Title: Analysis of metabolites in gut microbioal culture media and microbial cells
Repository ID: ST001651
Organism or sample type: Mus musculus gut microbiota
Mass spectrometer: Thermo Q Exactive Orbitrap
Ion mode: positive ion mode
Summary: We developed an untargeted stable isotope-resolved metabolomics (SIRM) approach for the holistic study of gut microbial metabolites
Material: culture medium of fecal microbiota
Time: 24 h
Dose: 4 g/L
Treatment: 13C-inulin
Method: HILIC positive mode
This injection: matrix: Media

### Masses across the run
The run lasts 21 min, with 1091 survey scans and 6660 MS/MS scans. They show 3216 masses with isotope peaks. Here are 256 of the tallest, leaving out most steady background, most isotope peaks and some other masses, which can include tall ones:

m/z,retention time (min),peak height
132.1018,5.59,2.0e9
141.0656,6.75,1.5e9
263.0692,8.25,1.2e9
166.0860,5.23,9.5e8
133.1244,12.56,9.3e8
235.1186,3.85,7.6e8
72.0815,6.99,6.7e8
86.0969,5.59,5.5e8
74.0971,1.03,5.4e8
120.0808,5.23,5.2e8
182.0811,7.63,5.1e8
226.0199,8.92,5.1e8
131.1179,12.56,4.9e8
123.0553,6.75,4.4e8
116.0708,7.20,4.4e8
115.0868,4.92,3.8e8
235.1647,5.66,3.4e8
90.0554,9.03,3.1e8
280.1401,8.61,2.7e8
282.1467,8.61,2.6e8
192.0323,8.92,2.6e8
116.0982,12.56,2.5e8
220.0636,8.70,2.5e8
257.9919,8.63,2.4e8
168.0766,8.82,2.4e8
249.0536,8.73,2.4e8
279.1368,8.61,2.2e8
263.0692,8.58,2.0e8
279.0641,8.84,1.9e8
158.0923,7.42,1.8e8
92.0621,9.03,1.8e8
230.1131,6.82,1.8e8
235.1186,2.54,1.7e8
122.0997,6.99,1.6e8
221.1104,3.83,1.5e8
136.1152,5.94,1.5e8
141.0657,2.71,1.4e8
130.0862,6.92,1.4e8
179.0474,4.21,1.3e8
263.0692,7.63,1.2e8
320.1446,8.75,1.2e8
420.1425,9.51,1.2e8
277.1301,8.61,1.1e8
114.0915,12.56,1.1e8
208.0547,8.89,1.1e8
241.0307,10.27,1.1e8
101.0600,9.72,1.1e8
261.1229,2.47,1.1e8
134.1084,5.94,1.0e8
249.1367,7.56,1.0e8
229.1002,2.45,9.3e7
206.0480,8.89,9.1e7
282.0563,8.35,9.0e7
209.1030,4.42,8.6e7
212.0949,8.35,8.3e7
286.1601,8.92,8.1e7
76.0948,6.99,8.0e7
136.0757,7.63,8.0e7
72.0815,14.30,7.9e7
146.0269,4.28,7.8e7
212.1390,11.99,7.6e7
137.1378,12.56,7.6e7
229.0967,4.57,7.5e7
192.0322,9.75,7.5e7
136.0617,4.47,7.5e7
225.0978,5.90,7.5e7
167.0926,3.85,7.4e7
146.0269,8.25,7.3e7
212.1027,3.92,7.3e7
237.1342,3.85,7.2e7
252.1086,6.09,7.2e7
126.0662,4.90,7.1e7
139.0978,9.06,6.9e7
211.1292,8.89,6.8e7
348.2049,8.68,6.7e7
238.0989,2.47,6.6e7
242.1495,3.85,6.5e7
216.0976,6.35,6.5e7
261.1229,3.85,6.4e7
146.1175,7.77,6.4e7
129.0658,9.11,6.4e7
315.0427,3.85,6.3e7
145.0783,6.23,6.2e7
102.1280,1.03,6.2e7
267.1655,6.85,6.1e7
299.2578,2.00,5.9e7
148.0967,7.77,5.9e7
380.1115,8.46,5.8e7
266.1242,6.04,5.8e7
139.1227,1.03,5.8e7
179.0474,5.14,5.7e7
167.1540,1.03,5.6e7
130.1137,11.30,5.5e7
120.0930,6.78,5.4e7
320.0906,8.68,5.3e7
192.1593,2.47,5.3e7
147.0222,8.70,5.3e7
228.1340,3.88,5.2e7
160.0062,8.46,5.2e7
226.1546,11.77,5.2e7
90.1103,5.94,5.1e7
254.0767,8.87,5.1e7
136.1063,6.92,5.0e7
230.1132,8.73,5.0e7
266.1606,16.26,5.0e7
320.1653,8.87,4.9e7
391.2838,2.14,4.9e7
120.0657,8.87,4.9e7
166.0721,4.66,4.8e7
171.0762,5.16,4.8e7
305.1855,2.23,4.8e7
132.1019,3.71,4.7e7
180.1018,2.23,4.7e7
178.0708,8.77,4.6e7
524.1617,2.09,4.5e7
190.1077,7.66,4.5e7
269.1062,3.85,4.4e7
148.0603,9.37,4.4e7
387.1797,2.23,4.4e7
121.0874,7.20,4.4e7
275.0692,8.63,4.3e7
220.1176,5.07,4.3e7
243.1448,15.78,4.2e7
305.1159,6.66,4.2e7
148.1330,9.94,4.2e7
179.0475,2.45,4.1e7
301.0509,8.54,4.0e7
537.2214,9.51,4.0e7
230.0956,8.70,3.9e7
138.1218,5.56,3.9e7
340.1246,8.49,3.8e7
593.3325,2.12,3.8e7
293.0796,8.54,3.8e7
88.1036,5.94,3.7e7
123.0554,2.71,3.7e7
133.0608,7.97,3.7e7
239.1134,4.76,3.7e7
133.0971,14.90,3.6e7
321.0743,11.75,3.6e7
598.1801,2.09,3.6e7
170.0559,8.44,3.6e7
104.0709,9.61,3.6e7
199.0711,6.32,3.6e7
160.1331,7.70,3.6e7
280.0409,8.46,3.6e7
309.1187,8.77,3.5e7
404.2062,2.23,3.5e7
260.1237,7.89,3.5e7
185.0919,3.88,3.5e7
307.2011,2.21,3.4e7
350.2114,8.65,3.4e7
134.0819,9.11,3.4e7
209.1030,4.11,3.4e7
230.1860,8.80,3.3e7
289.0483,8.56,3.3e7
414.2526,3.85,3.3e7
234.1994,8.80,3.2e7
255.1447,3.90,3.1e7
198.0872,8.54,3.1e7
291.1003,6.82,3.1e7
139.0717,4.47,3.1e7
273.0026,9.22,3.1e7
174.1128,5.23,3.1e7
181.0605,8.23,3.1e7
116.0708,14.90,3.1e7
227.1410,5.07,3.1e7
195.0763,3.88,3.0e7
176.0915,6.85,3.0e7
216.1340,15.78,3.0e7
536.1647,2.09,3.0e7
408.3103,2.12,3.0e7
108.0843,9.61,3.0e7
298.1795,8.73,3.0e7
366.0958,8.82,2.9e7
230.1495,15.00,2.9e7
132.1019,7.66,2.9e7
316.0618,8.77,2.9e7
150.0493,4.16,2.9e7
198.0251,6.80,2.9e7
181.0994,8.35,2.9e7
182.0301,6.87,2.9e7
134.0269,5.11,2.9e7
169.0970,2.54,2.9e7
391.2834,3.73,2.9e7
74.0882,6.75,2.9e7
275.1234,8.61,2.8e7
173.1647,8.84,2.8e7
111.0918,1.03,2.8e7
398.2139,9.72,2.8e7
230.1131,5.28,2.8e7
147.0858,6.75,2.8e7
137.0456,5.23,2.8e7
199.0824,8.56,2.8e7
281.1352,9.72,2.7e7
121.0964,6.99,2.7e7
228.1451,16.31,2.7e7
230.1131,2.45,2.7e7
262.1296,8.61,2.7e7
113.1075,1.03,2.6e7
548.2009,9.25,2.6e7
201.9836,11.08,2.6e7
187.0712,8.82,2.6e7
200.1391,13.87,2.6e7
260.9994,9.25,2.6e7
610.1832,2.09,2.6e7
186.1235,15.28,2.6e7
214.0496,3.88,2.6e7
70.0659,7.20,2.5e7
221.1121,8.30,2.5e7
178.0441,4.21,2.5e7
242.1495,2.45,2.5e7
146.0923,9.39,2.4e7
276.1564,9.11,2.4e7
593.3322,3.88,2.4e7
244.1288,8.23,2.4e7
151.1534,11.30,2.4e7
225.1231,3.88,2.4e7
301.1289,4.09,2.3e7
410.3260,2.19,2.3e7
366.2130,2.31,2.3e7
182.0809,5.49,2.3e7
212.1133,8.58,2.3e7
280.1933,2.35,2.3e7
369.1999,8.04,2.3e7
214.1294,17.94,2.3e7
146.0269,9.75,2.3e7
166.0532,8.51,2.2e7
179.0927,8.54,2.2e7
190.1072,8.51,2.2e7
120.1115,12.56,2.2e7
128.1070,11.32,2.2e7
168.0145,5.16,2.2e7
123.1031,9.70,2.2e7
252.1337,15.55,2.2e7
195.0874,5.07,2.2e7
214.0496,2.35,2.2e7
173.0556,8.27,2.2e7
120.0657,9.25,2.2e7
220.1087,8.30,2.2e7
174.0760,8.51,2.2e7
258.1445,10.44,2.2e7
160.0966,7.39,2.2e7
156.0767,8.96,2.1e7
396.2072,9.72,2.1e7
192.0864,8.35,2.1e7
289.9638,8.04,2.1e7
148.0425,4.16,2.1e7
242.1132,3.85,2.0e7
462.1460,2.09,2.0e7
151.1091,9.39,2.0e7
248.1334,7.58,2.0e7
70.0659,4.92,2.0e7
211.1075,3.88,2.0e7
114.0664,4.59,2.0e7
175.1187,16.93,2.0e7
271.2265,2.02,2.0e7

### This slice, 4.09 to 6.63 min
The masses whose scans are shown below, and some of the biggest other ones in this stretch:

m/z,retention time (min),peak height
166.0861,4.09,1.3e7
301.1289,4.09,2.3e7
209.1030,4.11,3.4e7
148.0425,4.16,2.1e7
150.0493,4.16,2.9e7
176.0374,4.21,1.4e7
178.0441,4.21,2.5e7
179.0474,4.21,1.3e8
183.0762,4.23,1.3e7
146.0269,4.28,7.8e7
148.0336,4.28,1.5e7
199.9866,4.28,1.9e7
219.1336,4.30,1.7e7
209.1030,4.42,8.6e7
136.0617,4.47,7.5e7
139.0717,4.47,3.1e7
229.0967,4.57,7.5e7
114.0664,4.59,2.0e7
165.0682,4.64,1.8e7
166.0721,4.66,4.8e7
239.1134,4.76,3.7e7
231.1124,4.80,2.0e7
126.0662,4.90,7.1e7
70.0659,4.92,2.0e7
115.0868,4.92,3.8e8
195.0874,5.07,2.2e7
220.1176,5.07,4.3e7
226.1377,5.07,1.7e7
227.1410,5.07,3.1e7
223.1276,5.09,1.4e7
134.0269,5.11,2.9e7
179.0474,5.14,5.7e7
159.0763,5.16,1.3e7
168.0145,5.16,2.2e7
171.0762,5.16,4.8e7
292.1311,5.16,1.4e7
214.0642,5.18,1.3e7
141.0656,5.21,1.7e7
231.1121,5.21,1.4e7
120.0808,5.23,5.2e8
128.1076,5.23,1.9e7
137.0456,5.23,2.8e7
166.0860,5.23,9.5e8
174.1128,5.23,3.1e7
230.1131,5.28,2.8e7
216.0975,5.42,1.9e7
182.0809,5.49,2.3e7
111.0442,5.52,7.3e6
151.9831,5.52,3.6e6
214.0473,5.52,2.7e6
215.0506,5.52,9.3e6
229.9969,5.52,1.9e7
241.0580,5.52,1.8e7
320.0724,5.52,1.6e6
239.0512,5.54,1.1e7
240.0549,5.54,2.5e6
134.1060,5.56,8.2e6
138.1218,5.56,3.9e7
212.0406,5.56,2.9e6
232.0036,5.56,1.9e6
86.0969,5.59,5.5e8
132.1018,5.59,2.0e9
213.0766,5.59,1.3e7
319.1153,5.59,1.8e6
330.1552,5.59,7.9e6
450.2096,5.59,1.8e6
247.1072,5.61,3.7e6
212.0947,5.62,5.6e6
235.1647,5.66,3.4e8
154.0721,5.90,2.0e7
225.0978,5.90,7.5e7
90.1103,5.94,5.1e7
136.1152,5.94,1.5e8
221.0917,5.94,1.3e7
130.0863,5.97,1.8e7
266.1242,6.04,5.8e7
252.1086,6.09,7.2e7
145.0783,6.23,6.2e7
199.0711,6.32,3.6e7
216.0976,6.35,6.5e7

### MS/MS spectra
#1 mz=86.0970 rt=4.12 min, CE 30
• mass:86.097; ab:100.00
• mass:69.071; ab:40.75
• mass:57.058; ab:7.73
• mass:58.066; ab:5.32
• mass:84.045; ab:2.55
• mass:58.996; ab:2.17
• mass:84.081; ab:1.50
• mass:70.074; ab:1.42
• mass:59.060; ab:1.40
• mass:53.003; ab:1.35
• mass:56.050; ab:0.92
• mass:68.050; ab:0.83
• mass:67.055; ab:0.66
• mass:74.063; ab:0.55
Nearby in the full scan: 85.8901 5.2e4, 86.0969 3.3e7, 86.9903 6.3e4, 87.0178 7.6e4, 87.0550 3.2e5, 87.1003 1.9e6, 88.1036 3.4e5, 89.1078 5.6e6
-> Mass differences fit NH3 to 69.071, C2H4 to 58.066. Fragments with one fitting formula: 69.071 C5H9+.

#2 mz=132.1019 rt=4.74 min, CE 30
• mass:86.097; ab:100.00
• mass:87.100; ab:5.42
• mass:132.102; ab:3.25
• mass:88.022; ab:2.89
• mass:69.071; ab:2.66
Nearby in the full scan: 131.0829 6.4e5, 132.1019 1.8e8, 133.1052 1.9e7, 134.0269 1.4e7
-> Ion C6H14NO2+, likely [M+H]+ of C6H13NO2; structure open. Likely class: Carboxylic acids and derivatives.
Chance of each structure for C6H13NO2 [M+H]+: 2-(propylamino)propanoic acid, CCCNC(C)C(=O)O (5%); Leucine, CC(C)CC(N)C(=O)O (5%); something else (90%)
Annotated peaks: 86.097: C5H12N+ loss of CH2O2; 132.102: C6H14NO2+ (precursor)

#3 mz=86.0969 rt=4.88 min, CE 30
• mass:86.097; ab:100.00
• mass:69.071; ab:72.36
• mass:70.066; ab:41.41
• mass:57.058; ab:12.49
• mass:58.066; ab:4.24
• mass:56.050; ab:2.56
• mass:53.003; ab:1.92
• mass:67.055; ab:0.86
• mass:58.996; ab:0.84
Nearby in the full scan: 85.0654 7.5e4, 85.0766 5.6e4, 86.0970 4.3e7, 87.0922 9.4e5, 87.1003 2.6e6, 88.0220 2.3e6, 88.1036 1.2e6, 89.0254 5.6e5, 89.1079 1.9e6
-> Comes out with scan 2, whose fragments include this mass, so it may be a piece broken off in the ion source. From this scan alone: Mass differences fit NH3 to 69.071. Fragments with one fitting formula: 70.066 C4H8N+, 69.071 C5H9+.

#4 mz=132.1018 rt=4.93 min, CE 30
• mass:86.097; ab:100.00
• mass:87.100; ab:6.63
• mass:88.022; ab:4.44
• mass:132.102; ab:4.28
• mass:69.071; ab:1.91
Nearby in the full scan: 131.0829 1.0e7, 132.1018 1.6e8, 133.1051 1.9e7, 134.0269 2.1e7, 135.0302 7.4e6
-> Ion C6H14NO2+, likely [M+H]+ of C6H13NO2; structure open. Likely class: Carboxylic acids and derivatives.
Chance of each structure for C6H13NO2 [M+H]+: 2-(propylamino)propanoic acid, CCCNC(C)C(=O)O (5%); Leucine, CC(C)CC(N)C(=O)O (5%); something else (90%)
Annotated peaks: 86.097: C5H12N+ loss of CH2O2; 132.102: C6H14NO2+ (precursor)

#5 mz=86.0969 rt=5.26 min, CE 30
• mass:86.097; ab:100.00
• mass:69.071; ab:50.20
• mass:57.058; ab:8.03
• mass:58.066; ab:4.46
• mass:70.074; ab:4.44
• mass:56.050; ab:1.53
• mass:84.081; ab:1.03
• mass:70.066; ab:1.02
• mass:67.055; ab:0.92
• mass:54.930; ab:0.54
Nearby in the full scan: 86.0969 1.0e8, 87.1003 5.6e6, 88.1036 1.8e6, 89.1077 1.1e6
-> This mass peaks at the same time as that of scan 2, which has this ion among its fragments, so it may be a piece formed before the scan. Going by this scan only: Mass differences fit NH3 to 69.071. Fragments with one fitting formula: 69.071 C5H9+.

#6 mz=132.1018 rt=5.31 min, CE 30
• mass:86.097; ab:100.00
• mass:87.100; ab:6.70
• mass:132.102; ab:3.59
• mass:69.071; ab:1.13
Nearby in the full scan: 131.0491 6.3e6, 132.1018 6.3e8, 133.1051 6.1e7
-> Ion C6H14NO2+, likely [M+H]+ of C6H13NO2; structure open. Likely class: Carboxylic acids and derivatives.
Chance of each structure for C6H13NO2 [M+H]+: Leucine, CC(C)CC(N)C(=O)O (37%); Isoleucine, CCC(C)C(N)C(=O)O (5%); something else (58%)
Annotated peaks: 86.097: C5H12N+ loss of CH2O2; 132.102: C6H14NO2+ (precursor)

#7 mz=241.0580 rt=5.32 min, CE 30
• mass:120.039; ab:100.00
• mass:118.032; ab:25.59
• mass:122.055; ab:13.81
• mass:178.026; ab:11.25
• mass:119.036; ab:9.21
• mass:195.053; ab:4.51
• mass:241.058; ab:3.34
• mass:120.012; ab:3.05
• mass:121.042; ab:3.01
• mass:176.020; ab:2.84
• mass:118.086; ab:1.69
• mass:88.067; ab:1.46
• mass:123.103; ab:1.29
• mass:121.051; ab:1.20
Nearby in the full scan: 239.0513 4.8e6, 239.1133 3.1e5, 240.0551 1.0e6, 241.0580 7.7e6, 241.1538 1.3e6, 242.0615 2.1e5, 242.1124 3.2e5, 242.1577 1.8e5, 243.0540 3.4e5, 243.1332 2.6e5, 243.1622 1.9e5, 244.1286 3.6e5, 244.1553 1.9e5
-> Ion formula probably C7H15N2O3S2+. The selected precursor is its M+2 isotope peak.

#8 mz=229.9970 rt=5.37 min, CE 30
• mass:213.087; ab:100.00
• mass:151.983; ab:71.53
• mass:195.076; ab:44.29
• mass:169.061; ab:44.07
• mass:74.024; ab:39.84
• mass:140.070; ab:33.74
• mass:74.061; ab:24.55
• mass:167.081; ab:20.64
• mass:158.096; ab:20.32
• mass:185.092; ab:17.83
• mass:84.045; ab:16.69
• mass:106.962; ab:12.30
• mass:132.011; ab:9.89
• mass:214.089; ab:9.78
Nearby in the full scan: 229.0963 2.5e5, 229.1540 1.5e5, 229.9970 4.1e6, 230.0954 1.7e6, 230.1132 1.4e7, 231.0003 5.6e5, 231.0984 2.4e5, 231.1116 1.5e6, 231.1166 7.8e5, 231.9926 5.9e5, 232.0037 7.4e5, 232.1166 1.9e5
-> Fragments with one fitting formula: 74.061 C3H8NO+, 74.024 C2H4NO2+. The spectrum may be mixed.

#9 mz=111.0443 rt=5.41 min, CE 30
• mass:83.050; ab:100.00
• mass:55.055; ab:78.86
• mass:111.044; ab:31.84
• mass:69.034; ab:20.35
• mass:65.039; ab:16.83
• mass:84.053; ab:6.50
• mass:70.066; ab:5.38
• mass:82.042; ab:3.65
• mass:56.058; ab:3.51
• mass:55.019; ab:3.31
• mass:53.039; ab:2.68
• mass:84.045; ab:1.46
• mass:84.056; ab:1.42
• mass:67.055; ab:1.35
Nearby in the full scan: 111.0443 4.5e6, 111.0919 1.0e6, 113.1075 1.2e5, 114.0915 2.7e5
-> Ion C6H7O2+, likely [M+H]+ of C6H6O2; structure open.
Chance of each structure for C6H6O2 [M+H]+: 2-Furanacetaldehyde, O=CCc1ccco1 (39%); Hydroquinone, Oc1ccc(O)cc1 (5%); Resorcinol, Oc1cccc(O)c1 (4%); 2-(furan-3-yl)acetaldehyde, O=CCc1ccoc1 (3%); something else (49%)
Annotated peaks: 55.055: C4H7+ loss of C2O2; 65.039: C5H5+ loss of CH2O2; 69.034: C4H5O+ loss of C2H2O; 83.050: C5H7O+ loss of CO; 111.044: C6H7O2+ (precursor)

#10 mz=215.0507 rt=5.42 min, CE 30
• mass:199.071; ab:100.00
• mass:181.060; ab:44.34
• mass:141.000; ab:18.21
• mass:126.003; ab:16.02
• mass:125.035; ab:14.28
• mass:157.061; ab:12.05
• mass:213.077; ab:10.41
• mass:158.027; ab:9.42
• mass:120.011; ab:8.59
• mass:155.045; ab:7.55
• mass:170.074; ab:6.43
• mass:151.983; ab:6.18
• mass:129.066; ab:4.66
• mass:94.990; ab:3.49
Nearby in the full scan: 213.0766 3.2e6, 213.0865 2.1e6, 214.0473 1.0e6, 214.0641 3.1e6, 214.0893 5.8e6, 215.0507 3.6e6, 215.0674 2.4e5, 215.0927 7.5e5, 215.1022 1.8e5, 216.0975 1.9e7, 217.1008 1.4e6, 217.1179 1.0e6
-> Unassigned.

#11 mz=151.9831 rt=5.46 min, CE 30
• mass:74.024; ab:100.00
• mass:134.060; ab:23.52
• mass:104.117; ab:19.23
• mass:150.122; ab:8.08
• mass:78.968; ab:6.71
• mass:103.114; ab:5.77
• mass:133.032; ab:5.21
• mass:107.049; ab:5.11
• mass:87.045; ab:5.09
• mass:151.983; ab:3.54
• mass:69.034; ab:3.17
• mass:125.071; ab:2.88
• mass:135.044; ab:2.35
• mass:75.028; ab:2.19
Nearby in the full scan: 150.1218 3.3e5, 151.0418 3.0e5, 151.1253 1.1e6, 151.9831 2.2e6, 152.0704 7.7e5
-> Tentative formulas, best first: C3H6NO2S2+ 0.12.

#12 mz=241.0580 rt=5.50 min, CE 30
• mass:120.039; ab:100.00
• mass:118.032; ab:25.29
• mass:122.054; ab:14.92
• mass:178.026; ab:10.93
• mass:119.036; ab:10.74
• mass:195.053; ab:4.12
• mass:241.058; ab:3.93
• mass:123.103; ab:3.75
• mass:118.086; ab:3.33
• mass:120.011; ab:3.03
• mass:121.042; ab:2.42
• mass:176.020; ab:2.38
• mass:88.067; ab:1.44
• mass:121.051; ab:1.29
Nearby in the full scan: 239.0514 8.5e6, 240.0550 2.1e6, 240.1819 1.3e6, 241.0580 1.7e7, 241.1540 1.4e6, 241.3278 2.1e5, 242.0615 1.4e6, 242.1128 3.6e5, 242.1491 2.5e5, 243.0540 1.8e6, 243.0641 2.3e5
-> Ion formula probably C7H15N2O3S2+. The selected precursor is its M+2 isotope peak.

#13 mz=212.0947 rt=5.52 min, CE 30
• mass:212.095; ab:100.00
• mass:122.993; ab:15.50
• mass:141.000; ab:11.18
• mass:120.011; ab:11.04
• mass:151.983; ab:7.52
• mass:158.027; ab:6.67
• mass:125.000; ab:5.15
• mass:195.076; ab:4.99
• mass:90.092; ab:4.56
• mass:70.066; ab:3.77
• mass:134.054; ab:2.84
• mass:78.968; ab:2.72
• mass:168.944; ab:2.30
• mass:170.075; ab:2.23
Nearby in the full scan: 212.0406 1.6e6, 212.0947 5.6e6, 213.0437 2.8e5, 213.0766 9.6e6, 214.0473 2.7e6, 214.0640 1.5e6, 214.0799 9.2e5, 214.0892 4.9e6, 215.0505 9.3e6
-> Ion formula probably C7H18NO4S+. This spectrum alone may not be enough to confirm it.

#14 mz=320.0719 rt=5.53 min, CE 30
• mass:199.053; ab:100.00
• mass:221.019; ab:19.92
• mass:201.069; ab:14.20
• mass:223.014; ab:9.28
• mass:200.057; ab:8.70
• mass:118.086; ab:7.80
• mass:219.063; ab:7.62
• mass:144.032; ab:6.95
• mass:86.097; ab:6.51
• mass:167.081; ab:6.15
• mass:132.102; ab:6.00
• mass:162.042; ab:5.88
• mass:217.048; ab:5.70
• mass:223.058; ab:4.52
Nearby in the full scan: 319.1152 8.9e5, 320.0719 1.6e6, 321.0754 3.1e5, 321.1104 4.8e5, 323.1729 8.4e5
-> Fragments with one fitting formula: 118.086 C5H12NO2+, 86.097 C5H12N+. Tentative formulas, best first: C11H18N3O4S2+ 0.12.

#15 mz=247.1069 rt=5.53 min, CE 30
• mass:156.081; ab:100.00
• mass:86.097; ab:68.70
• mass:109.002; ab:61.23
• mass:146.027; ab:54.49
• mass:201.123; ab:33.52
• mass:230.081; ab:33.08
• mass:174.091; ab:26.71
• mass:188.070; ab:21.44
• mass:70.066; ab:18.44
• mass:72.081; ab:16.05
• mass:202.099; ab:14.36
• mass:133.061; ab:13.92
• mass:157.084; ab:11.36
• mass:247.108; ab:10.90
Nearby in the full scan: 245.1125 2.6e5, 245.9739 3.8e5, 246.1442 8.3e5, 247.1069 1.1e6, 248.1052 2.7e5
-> Ion formula probably C13H15N2O3+.

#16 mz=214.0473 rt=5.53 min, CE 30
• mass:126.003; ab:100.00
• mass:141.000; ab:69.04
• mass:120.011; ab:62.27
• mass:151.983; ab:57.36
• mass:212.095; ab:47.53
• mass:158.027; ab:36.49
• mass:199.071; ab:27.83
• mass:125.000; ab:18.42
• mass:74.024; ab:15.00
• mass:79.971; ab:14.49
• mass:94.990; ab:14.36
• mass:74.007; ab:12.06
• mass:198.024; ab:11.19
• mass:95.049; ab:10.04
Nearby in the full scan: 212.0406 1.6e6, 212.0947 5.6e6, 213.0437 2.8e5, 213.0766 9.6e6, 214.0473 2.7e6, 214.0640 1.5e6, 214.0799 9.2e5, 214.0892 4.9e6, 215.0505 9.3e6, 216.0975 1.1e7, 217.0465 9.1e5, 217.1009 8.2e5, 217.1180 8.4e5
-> Ion formula probably C6H14NO3S2+. The selected precursor is its M+2 isotope peak. The spectrum may be mixed.

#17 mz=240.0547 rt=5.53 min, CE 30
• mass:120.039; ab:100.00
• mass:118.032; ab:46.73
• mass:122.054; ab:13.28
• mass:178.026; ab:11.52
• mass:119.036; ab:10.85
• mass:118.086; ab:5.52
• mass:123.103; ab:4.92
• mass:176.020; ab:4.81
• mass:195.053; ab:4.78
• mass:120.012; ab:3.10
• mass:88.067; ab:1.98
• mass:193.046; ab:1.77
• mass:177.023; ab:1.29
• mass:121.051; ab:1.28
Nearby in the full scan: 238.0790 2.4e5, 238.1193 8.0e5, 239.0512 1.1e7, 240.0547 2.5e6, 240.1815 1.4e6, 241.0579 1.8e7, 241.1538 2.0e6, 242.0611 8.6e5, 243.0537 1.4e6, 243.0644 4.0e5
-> Ion formula probably C7H15N2O3S2+. The selected precursor is its M+1 isotope peak.

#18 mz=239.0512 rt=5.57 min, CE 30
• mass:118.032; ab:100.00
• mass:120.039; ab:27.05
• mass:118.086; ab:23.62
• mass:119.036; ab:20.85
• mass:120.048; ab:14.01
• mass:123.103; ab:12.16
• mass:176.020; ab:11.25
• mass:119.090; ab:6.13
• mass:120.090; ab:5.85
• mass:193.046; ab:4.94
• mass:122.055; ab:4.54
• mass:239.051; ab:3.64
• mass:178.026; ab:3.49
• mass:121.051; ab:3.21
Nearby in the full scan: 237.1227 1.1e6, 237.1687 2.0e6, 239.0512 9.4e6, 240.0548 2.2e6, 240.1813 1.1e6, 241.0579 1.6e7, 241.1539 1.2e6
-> Unknown.

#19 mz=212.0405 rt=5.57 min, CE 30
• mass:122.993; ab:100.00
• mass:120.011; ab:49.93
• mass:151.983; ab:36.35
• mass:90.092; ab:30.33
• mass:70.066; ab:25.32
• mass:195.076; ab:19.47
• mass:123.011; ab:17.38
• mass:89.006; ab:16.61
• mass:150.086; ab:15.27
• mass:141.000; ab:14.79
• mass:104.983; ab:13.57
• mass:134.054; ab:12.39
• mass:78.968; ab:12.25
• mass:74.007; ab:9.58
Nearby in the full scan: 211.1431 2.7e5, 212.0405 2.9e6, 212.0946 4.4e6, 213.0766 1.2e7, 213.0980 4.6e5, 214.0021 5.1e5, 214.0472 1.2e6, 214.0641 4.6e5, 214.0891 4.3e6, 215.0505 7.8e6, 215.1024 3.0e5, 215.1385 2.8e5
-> Ion C6H14NO3S2+, likely [M+H]+ of C6H13NO3S2; structure open. Likely class: Carboxylic acids and derivatives.
Annotated peaks: 70.066: C4H8N+ loss of C2H6O3S2; 74.007: C2H4NS+ loss of C4H10O3S; 78.968: CH3S2+ loss of C5H11NO3; 89.006: C3H5OS+ loss of C3H9NO2S; 90.092: C4H12NO+ loss of C2H2O2S2; 104.983: C3H5S2+ loss of C3H9NO3; 120.011: C3H6NO2S+ loss of C3H8OS; 122.993: C3H7OS2+ loss of C3H7NO2; 123.011: C3H7O3S+ loss of C3H7NS; 151.983: C3H6NO2S2+ loss of C3H8O

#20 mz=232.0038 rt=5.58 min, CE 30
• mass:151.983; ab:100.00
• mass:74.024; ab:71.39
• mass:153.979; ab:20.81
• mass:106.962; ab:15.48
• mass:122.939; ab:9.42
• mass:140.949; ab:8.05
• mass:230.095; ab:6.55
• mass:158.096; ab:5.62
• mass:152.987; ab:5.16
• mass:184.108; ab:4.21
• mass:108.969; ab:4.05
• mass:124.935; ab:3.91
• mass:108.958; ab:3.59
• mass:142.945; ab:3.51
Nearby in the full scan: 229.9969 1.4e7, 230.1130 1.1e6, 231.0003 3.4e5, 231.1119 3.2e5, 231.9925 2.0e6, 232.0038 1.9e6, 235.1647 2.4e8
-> Fragments with one fitting formula: 74.024 C2H4NO2+. The spectrum may be mixed.

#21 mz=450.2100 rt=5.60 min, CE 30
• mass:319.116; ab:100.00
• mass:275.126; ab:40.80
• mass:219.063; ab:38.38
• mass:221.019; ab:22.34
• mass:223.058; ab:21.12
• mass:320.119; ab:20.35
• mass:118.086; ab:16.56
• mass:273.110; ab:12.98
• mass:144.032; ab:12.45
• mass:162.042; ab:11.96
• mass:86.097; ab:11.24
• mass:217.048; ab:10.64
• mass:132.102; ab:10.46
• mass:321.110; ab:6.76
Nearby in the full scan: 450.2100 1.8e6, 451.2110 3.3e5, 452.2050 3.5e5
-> Fragments with one fitting formula: 132.102 C6H14NO2+, 118.086 C5H12NO2+, 86.097 C5H12N+.

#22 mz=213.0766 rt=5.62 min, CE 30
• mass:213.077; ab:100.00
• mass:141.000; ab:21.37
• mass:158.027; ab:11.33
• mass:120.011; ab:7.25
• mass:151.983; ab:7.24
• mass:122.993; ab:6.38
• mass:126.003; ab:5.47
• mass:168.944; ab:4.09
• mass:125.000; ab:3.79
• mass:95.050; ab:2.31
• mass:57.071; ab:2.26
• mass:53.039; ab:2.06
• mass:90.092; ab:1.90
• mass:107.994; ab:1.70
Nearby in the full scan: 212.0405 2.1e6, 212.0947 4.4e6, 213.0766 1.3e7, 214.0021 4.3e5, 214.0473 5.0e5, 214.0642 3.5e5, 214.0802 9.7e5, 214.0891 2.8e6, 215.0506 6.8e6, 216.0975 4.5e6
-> Fragments with one fitting formula: 95.050 C6H7O+.

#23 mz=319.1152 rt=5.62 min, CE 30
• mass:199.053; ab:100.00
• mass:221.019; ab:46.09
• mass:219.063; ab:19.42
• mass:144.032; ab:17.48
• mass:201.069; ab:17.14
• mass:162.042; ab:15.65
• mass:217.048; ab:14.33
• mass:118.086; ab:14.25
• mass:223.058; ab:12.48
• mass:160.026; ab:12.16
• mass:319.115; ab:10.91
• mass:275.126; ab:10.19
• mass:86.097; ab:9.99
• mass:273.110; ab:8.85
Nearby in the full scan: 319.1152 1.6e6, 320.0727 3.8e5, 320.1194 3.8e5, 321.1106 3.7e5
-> Mass differences fit CO2 to 275.126. Fragments with one fitting formula: 118.086 C5H12NO2+, 86.097 C5H12N+.

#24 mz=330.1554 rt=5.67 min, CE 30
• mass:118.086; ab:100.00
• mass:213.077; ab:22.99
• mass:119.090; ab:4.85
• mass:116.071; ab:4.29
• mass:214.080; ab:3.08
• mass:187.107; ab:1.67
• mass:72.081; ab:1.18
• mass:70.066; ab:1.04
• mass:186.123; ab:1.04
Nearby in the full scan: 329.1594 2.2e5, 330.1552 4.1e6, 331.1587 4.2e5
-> Fragments with one fitting formula: 118.086 C5H12NO2+. Tentative formulas, best first: C15H24NO7+ 0.15.

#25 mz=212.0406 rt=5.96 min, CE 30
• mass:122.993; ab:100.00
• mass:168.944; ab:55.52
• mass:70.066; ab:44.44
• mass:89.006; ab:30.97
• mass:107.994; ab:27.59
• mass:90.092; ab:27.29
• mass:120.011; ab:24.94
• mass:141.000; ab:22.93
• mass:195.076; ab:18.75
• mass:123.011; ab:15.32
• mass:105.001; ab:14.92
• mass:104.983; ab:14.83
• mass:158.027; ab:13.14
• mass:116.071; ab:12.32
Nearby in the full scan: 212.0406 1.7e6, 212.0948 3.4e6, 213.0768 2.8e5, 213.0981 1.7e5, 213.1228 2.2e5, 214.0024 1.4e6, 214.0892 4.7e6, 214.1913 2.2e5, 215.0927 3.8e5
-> Ion C6H14NO3S2+, likely [M+H]+ of C6H13NO3S2; structure open.
Annotated peaks: 70.066: C4H8N+ loss of C2H6O3S2; 89.006: C3H5OS+ loss of C3H9NO2S; 90.092: C4H12NO+ loss of C2H2O2S2; 104.983: C3H5S2+ loss of C3H9NO3; 105.001: C3H5O2S+ loss of C3H9NOS; 107.994: C2H6NS2+ loss of C4H8O3; 116.071: C5H10NO2+ loss of CH4OS2; 120.011: C3H6NO2S+ loss of C3H8OS; 122.993: C3H7OS2+ loss of C3H7NO2; 123.011: C3H7O3S+ loss of C3H7NS; 158.027: C6H8NO2S+

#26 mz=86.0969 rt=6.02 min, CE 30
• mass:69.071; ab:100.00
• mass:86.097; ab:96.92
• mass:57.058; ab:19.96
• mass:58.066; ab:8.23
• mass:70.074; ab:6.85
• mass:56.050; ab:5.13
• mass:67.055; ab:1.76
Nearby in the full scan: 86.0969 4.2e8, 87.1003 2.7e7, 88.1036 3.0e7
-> This mass peaks at the same time as that of scan 2, whose fragments include this mass, so it may be a piece formed before the scan. Going by this scan only: Mass differences fit NH3 to 69.071. Fragments with one fitting formula: 69.071 C5H9+.

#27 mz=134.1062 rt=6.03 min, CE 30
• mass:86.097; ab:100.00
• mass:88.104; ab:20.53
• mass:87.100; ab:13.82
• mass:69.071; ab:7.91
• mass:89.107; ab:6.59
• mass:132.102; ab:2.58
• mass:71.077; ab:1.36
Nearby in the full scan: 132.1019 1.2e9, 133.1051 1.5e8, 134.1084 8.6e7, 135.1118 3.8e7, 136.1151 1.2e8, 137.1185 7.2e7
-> Fragments with one fitting formula: 86.097 C5H12N+, 69.071 C5H9+.

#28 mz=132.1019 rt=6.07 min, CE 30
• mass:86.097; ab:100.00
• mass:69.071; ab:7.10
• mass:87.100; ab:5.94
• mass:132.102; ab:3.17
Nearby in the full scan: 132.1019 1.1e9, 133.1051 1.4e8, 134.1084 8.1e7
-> [M+H]+ of C6H13NO2; probably Isoleucine, CCC(C)C(N)C(=O)O or a near isomer.
Annotated peaks: 69.071: C5H9+ loss of CH5NO2; 86.097: C5H12N+ loss of CH2O2; 132.102: C6H14NO2+ (precursor)

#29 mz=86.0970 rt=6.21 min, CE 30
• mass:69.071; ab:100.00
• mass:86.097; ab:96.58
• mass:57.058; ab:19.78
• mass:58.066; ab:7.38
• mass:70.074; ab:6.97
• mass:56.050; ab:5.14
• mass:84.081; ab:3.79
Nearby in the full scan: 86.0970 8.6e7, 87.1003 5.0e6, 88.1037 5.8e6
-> Elutes with scan 28, whose fragments include this mass, so it may be a piece broken off in the ion source. Without that clue: Mass differences fit NH3 to 69.071. Fragments with one fitting formula: 69.071 C5H9+.

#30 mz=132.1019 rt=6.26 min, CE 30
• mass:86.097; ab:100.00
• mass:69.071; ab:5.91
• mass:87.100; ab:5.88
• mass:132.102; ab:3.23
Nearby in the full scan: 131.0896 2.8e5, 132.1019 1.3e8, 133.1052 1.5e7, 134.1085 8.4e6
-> [M+H]+ of C6H13NO2; probably Isoleucine, CCC(C)C(N)C(=O)O or a near isomer.
Annotated peaks: 69.071: C5H9+ loss of CH5NO2; 86.097: C5H12N+ loss of CH2O2; 132.102: C6H14NO2+ (precursor)

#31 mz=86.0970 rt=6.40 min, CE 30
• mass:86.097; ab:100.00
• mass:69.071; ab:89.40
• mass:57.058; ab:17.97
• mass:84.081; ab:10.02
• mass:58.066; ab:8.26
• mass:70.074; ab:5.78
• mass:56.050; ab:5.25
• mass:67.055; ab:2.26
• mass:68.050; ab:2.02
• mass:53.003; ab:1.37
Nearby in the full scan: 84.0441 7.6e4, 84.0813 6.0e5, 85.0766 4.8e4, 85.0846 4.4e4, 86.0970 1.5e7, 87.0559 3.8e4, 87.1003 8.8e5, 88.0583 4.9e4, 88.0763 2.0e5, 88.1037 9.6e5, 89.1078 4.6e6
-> This mass peaks at the same time as that of scan 28, which has this ion among its fragments, so it may be a piece broken off in the ion source. From this scan alone: Mass differences fit NH3 to 69.071. Fragments with one fitting formula: 84.081 C5H10N+, 69.071 C5H9+.

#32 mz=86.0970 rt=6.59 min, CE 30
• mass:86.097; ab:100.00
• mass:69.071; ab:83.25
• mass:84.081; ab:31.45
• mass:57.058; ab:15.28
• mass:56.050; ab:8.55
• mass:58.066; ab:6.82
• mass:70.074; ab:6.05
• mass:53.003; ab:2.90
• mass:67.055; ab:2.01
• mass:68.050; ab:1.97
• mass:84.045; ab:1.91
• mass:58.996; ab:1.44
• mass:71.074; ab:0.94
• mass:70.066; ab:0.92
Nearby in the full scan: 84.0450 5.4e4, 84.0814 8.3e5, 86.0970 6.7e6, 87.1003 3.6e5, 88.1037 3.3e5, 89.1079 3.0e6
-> This mass peaks at the same time as that of scan 28, whose fragments include this mass, so it may be a piece broken off in the ion source. From this scan alone: Ion C5H12N+, likely [M+H]+ of C5H11N; structure open.
Chance of each structure for C5H11N [M+H]+: Piperidine, C1CCNCC1 (19%); Cyclopentylamine, NC1CCCC1 (6%); something else (75%)
Annotated peaks: 56.050: C3H6N+ loss of C2H6; 58.066: C3H8N+ loss of C2H4; 69.071: C5H9+ loss of NH3; 86.097: C5H12N+ (precursor)

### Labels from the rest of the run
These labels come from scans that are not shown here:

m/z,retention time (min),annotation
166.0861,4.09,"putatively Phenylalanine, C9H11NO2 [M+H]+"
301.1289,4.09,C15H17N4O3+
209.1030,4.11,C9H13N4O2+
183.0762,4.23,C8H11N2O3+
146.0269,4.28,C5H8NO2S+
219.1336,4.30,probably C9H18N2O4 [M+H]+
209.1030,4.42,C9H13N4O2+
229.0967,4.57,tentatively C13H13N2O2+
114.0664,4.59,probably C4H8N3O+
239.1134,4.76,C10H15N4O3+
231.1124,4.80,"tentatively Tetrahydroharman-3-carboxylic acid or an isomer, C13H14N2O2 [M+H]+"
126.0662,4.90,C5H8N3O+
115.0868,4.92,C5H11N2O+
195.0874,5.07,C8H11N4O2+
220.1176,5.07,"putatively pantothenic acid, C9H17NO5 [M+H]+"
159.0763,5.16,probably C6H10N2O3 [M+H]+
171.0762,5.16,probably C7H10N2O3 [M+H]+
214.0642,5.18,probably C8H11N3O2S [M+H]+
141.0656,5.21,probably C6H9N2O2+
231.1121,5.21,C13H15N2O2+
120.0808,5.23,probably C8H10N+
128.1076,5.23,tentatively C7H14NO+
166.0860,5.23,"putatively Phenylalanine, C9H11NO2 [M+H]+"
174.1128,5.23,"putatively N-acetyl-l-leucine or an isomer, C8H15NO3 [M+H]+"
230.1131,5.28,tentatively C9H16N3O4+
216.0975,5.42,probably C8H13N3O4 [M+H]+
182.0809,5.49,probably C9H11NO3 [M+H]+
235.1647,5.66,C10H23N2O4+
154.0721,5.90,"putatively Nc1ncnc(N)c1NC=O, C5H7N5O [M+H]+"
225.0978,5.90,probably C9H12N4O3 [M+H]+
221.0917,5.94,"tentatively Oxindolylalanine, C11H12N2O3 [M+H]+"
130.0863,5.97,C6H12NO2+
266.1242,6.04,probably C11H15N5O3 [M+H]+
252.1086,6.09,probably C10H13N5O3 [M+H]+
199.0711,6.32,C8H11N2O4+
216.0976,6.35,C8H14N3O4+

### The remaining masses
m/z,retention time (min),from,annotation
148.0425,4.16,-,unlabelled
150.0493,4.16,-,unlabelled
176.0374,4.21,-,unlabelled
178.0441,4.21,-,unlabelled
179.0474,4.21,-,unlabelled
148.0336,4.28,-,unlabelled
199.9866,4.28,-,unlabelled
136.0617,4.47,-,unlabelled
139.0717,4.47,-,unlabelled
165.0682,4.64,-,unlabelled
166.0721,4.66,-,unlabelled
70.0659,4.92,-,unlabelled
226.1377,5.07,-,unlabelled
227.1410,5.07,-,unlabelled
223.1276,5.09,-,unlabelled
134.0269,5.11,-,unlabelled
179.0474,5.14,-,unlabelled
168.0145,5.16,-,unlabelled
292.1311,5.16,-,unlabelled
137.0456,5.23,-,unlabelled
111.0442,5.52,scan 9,probably C6H6O2 [M+H]+
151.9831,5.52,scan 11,unlabelled
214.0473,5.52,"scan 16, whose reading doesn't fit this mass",unlabelled
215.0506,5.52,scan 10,unlabelled
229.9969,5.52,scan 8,unlabelled
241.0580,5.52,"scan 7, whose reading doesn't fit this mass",unlabelled
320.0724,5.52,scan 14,unlabelled
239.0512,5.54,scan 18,unlabelled
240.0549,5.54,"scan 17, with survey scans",probably an isotope peak of 239.0512
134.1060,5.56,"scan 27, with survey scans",probably an isotope peak of 132.1018
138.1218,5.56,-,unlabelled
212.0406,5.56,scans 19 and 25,probably C6H13NO3S2 [M+H]+
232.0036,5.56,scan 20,unlabelled
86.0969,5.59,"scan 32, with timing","C5H12N+, probably an in-source fragment of the molecule that gives 132.1018 (likely Isoleucine or an isomer)"
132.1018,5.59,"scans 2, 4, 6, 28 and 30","likely Isoleucine or an isomer, C6H13NO2 [M+H]+"
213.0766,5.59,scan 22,unlabelled
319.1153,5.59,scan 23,unlabelled
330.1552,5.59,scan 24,unlabelled
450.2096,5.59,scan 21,unlabelled
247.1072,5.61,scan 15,tentatively C13H15N2O3+
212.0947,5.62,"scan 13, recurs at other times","tentatively C7H18NO4S+ (perhaps background, or a peak's tail)"
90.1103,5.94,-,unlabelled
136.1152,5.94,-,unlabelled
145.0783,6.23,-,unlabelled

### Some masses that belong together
- At 5.59 min, 2 masses probably come from one molecule, likely Isoleucine or an isomer (C6H13NO2): 132.1018 [M+H]+ and 86.0969 fragment.